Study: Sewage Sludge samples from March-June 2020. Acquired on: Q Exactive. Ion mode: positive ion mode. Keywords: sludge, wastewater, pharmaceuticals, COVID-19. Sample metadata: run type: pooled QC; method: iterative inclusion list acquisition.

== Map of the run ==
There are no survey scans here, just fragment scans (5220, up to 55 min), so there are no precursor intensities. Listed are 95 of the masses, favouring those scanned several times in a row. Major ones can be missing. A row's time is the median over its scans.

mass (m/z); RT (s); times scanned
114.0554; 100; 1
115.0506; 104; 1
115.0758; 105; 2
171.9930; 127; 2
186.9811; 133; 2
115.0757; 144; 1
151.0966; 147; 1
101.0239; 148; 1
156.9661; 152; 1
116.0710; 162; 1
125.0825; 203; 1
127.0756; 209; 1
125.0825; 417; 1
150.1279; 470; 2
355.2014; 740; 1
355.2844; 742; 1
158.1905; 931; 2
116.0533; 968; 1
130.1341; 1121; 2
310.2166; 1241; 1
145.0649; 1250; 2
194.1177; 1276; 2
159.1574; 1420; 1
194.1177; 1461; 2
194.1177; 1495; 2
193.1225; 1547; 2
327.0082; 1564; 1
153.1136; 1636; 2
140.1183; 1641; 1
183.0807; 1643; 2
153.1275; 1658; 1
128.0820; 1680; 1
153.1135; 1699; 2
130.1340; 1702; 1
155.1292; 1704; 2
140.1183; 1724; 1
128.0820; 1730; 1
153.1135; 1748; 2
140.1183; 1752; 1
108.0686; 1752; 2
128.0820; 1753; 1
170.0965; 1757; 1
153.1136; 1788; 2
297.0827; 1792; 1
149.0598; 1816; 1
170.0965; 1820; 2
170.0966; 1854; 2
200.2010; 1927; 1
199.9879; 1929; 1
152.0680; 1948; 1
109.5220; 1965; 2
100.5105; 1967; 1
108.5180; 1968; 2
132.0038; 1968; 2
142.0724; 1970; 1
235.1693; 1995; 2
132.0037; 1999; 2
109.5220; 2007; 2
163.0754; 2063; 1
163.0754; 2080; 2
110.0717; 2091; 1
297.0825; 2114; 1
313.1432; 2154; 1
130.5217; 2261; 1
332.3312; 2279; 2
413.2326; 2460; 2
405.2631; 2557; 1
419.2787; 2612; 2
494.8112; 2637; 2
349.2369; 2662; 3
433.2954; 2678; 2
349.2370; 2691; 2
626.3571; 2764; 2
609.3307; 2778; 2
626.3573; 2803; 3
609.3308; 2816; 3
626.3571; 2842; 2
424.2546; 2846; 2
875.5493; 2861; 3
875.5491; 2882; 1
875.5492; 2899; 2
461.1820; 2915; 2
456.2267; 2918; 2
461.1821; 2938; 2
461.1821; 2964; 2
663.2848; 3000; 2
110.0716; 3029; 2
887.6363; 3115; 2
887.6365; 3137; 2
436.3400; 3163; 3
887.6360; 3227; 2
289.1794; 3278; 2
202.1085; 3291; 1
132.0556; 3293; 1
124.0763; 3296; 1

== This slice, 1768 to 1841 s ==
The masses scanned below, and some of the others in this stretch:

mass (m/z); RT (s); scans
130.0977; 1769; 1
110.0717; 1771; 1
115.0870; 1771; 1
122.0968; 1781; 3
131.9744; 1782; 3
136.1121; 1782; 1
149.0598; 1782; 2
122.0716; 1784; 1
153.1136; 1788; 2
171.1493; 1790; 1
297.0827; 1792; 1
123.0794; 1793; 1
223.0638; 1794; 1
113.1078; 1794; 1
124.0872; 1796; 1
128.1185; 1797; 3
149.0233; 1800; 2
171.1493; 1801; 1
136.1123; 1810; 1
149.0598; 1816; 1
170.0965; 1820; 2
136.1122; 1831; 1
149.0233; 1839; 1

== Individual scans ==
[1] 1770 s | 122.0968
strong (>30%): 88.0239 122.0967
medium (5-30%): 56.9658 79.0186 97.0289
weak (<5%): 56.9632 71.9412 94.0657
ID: Ion formula probably C8H12N+. This spectrum alone may not be enough to confirm it.

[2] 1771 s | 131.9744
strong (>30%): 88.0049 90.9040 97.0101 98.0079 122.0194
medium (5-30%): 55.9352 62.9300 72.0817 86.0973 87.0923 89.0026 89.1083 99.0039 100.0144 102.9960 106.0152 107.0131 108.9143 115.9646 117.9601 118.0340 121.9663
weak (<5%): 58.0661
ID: Unknown.

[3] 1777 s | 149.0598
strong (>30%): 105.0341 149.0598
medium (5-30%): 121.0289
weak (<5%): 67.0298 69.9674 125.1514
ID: Ion C9H9O2+, likely [M+H]+ of C9H8O2; structure open.
Assigned peaks:
  105.0341 C7H5O+ loss of C2H4O
  121.0289 C7H5O2+ loss of C2H4
  149.0598 C9H9O2+ (precursor)

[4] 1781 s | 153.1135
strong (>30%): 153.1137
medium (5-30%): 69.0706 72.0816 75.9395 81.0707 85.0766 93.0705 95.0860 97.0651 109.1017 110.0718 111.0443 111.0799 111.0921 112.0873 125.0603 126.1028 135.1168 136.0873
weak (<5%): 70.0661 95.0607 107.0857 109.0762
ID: The ion is C7H13N4+.
Assigned peaks:
  69.0706 C5H9+ loss of C2H4N4
  70.0661 C4H8N+ loss of C3H5N3
  72.0816 C4H10N+ loss of C3H3N3
  85.0766 C4H9N2+ loss of C3H4N2
  95.0607 C5H7N2+ loss of C2H6N2
  109.0762 C6H9N2+ loss of CH4N2
  110.0718 C5H8N3+ loss of C2H5N
  111.0921 C6H11N2+ loss of CH2N2
  112.0873 C5H10N3+ loss of C2H3N
  126.1028 C6H12N3+ loss of HCN
  136.0873 C7H10N3+ loss of NH3
  153.1137 C7H13N4+ (precursor)

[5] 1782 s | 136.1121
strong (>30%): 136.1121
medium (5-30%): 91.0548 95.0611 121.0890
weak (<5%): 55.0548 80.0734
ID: The ion is C9H14N+.
Assigned peaks:
  55.0548 C4H7+ loss of C5H7N
  91.0548 C7H7+ loss of C2H7N
  121.0890 C8H11N+•
  136.1121 C9H14N+ (precursor)

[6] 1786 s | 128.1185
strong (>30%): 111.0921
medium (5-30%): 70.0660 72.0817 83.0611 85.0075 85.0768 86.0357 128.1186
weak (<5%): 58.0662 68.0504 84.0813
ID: The ion is C6H14N3+.
Assigned peaks:
  70.0660 C4H8N+ loss of C2H6N2
  72.0817 C4H10N+ loss of C2H4N2
  83.0611 C4H7N2+ loss of C2H7N
  85.0768 C4H9N2+ loss of C2H5N
  111.0921 C6H11N2+ loss of NH3
  128.1186 C6H14N3+ (precursor)
Structure candidates for C6H13N3 [M+H]+, most likely first:
  3-(3-aminopropylamino)propanenitrile, N#CCCNCCCN, p=0.12
  (2-methyl-1,4,5,6-tetrahydropyrimidin-6-yl)methanamine, CC1=NCCC(CN)N1, p=0.04
  not listed, p=0.84

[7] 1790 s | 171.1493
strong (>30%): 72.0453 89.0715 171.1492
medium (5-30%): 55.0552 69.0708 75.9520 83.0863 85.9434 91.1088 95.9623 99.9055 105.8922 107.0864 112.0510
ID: Ion C9H19N2O+, likely [M+H]+ of C9H18N2O; structure open.
Assigned peaks:
  55.0552 C4H7+
  69.0708 C5H9+
  72.0453 C3H6NO+ loss of C6H13N
  83.0863 C6H11+ loss of C3H8N2O
  89.0715 C3H9N2O+ loss of C6H10
  107.0864 C8H11+
  171.1492 C9H19N2O+ (precursor)
Structure candidates for C9H18N2O [M+H]+, most likely first:
  3-Cyclohexyl-1,1-dimethylurea, CN(C)C(=O)NC1CCCCC1, p=0.21
  not listed, p=0.79

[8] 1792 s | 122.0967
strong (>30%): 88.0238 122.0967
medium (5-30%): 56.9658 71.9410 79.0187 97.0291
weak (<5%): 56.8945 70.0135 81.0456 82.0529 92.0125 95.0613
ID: Ion formula probably C8H12N+. This spectrum alone may not be enough to confirm it.

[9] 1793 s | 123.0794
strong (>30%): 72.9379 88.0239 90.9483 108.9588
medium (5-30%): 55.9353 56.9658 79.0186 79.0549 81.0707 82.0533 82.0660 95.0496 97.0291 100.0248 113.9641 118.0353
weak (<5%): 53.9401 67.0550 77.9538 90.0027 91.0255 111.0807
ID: Ion formula probably C8H11O+.

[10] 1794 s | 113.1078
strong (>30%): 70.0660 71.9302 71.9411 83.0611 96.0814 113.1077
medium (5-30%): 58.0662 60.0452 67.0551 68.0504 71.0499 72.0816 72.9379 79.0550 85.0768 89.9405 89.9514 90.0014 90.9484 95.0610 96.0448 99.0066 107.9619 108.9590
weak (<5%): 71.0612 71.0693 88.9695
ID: Ion formula probably C6H13N2+. This spectrum alone may not be enough to confirm it.
Assigned peaks:
  58.0662 C3H8N+ loss of C3H5N
  67.0551 C5H7+ loss of CH6N2
  68.0504 C4H6N+ loss of C2H7N
  70.0660 C4H8N+ loss of C2H5N
  71.0612 C3H7N2+ loss of C3H6
  72.0816 C4H10N+ loss of C2H3N
  83.0611 C4H7N2+ loss of C2H6
  85.0768 C4H9N2+ loss of C2H4
  96.0814 C6H10N+ loss of NH3
  113.1077 C6H13N2+ (precursor)

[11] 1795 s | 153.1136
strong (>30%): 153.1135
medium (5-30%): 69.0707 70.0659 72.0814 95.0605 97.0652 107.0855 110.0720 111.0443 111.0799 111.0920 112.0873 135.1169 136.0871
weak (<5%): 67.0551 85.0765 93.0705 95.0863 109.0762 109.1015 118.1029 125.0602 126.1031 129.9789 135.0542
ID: The ion is C7H13N4+.
Assigned peaks:
  67.0551 C5H7+ loss of C2H6N4
  69.0707 C5H9+ loss of C2H4N4
  70.0659 C4H8N+ loss of C3H5N3
  72.0814 C4H10N+ loss of C3H3N3
  85.0765 C4H9N2+ loss of C3H4N2
  95.0605 C5H7N2+ loss of C2H6N2
  109.0762 C6H9N2+ loss of CH4N2
  110.0720 C5H8N3+ loss of C2H5N
  111.0920 C6H11N2+ loss of CH2N2
  112.0873 C5H10N3+ loss of C2H3N
  126.1031 C6H12N3+ loss of HCN
  136.0871 C7H10N3+ loss of NH3
  153.1135 C7H13N4+ (precursor)

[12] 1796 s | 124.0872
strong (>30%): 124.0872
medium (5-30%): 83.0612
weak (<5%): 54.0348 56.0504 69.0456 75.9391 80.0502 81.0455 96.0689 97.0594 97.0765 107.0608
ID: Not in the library, but it fragments like 5-methylcytosine (Cc1cnc(=O)[nH]c1N) offset by -1.9793 = +CH2 -O. Ion C6H10N3+, neutral C6H9N3. The link is tentative.
Assigned peaks:
  54.0348 C3H4N+ loss of C3H6N2
  56.0504 C3H6N+ loss of C3H4N2
  69.0456 C3H5N2+ loss of C3H5N
  80.0502 C5H6N+ loss of CH4N2
  81.0455 C4H5N2+ loss of C2H5N
  83.0612 C4H7N2+ loss of C2H3N
  107.0608 C6H7N2+ loss of NH3
  124.0872 C6H10N3+ (precursor)

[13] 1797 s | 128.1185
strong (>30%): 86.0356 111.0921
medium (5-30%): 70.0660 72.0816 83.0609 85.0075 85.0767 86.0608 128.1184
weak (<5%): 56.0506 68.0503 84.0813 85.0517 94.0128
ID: The ion is C6H14N3+.
Assigned peaks:
  70.0660 C4H8N+ loss of C2H6N2
  72.0816 C4H10N+ loss of C2H4N2
  83.0609 C4H7N2+ loss of C2H7N
  85.0767 C4H9N2+ loss of C2H5N
  111.0921 C6H11N2+ loss of NH3
  128.1184 C6H14N3+ (precursor)
Structure candidates for C6H13N3 [M+H]+, most likely first:
  3-(3-aminopropylamino)propanenitrile, N#CCCNCCCN, p=0.12
  (2-methyl-1,4,5,6-tetrahydropyrimidin-6-yl)methanamine, CC1=NCCC(CN)N1, p=0.04
  not listed, p=0.84

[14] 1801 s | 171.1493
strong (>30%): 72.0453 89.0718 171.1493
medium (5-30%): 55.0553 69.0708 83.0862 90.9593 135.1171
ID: Ion C9H19N2O+, likely [M+H]+ of C9H18N2O; structure open.
Assigned peaks:
  55.0553 C4H7+
  69.0708 C5H9+
  72.0453 C3H6NO+ loss of C6H13N
  83.0862 C6H11+ loss of C3H8N2O
  89.0718 C3H9N2O+ loss of C6H10
  171.1493 C9H19N2O+ (precursor)
Structure candidates for C9H18N2O [M+H]+, most likely first:
  3-Cyclohexyl-1,1-dimethylurea, CN(C)C(=O)NC1CCCCC1, p=0.49
  not listed, p=0.51

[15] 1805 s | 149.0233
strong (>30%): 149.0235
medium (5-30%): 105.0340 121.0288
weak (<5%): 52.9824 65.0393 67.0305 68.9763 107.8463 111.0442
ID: The ion is C8H5O3+.
Assigned peaks:
  65.0393 C5H5+ loss of C3O3
  105.0340 C7H5O+ loss of CO2
  121.0288 C7H5O2+ loss of CO
  149.0235 C8H5O3+ (precursor)

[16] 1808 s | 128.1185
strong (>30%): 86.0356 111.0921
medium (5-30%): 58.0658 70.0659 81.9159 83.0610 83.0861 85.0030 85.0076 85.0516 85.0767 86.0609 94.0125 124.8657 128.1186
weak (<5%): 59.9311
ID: The ion is C6H14N3+.
Assigned peaks:
  58.0658 C3H8N+ loss of C3H6N2
  70.0659 C4H8N+ loss of C2H6N2
  83.0610 C4H7N2+ loss of C2H7N
  85.0767 C4H9N2+ loss of C2H5N
  111.0921 C6H11N2+ loss of NH3
  128.1186 C6H14N3+ (precursor)
Structure candidates for C6H13N3 [M+H]+, most likely first:
  3-(3-aminopropylamino)propanenitrile, N#CCCNCCCN, p=0.12
  (2-methyl-1,4,5,6-tetrahydropyrimidin-6-yl)methanamine, CC1=NCCC(CN)N1, p=0.04
  not listed, p=0.84

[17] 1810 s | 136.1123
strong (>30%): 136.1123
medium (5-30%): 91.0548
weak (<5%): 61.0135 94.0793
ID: The ion is C9H14N+.
Assigned peaks:
  91.0548 C7H7+ loss of C2H7N
  136.1123 C9H14N+ (precursor)

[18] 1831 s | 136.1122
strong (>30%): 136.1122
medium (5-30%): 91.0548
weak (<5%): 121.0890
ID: The ion is C9H14N+.
Assigned peaks:
  91.0548 C7H7+ loss of C2H7N
  121.0890 C8H11N+•
  136.1122 C9H14N+ (precursor)

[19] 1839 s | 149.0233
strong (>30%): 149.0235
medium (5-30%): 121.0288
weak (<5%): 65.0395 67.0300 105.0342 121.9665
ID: The ion is C8H5O3+.
Assigned peaks:
  65.0395 C5H5+ loss of C3O3
  105.0342 C7H5O+ loss of CO2
  121.0288 C7H5O2+ loss of CO
  149.0235 C8H5O3+ (precursor)

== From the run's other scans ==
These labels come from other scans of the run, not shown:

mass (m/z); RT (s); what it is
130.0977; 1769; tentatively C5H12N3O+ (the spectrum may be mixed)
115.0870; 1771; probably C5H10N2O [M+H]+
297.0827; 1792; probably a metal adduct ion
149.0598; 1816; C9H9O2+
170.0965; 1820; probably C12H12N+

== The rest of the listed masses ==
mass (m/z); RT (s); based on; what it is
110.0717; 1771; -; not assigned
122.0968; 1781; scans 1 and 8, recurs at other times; tentatively C8H12N+ (perhaps background, or a peak's tail)
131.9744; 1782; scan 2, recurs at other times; not assigned (perhaps background, or a peak's tail)
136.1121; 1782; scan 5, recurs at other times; C9H14N+ (perhaps background, or a peak's tail)
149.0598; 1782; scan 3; probably C9H8O2 [M+H]+
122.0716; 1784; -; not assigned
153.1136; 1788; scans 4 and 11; C7H13N4+
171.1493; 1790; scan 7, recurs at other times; probably C9H18N2O [M+H]+ (perhaps background, or a peak's tail)
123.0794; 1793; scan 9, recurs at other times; tentatively C8H11O+ (perhaps background, or a peak's tail)
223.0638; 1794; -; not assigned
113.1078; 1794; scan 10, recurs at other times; tentatively C6H13N2+ (perhaps background, or a peak's tail)
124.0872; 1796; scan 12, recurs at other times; C6H10N3+ (perhaps background, or a peak's tail)
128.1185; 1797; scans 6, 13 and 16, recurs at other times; C6H14N3+ (perhaps background, or a peak's tail)
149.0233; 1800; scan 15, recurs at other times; C8H5O3+ (perhaps background, or a peak's tail)
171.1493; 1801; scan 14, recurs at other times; probably C9H18N2O [M+H]+ (perhaps background, or a peak's tail)
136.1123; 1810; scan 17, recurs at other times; C9H14N+ (perhaps background, or a peak's tail)
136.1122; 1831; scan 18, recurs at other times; C9H14N+ (perhaps background, or a peak's tail)
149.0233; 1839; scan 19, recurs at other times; C8H5O3+ (perhaps background, or a peak's tail)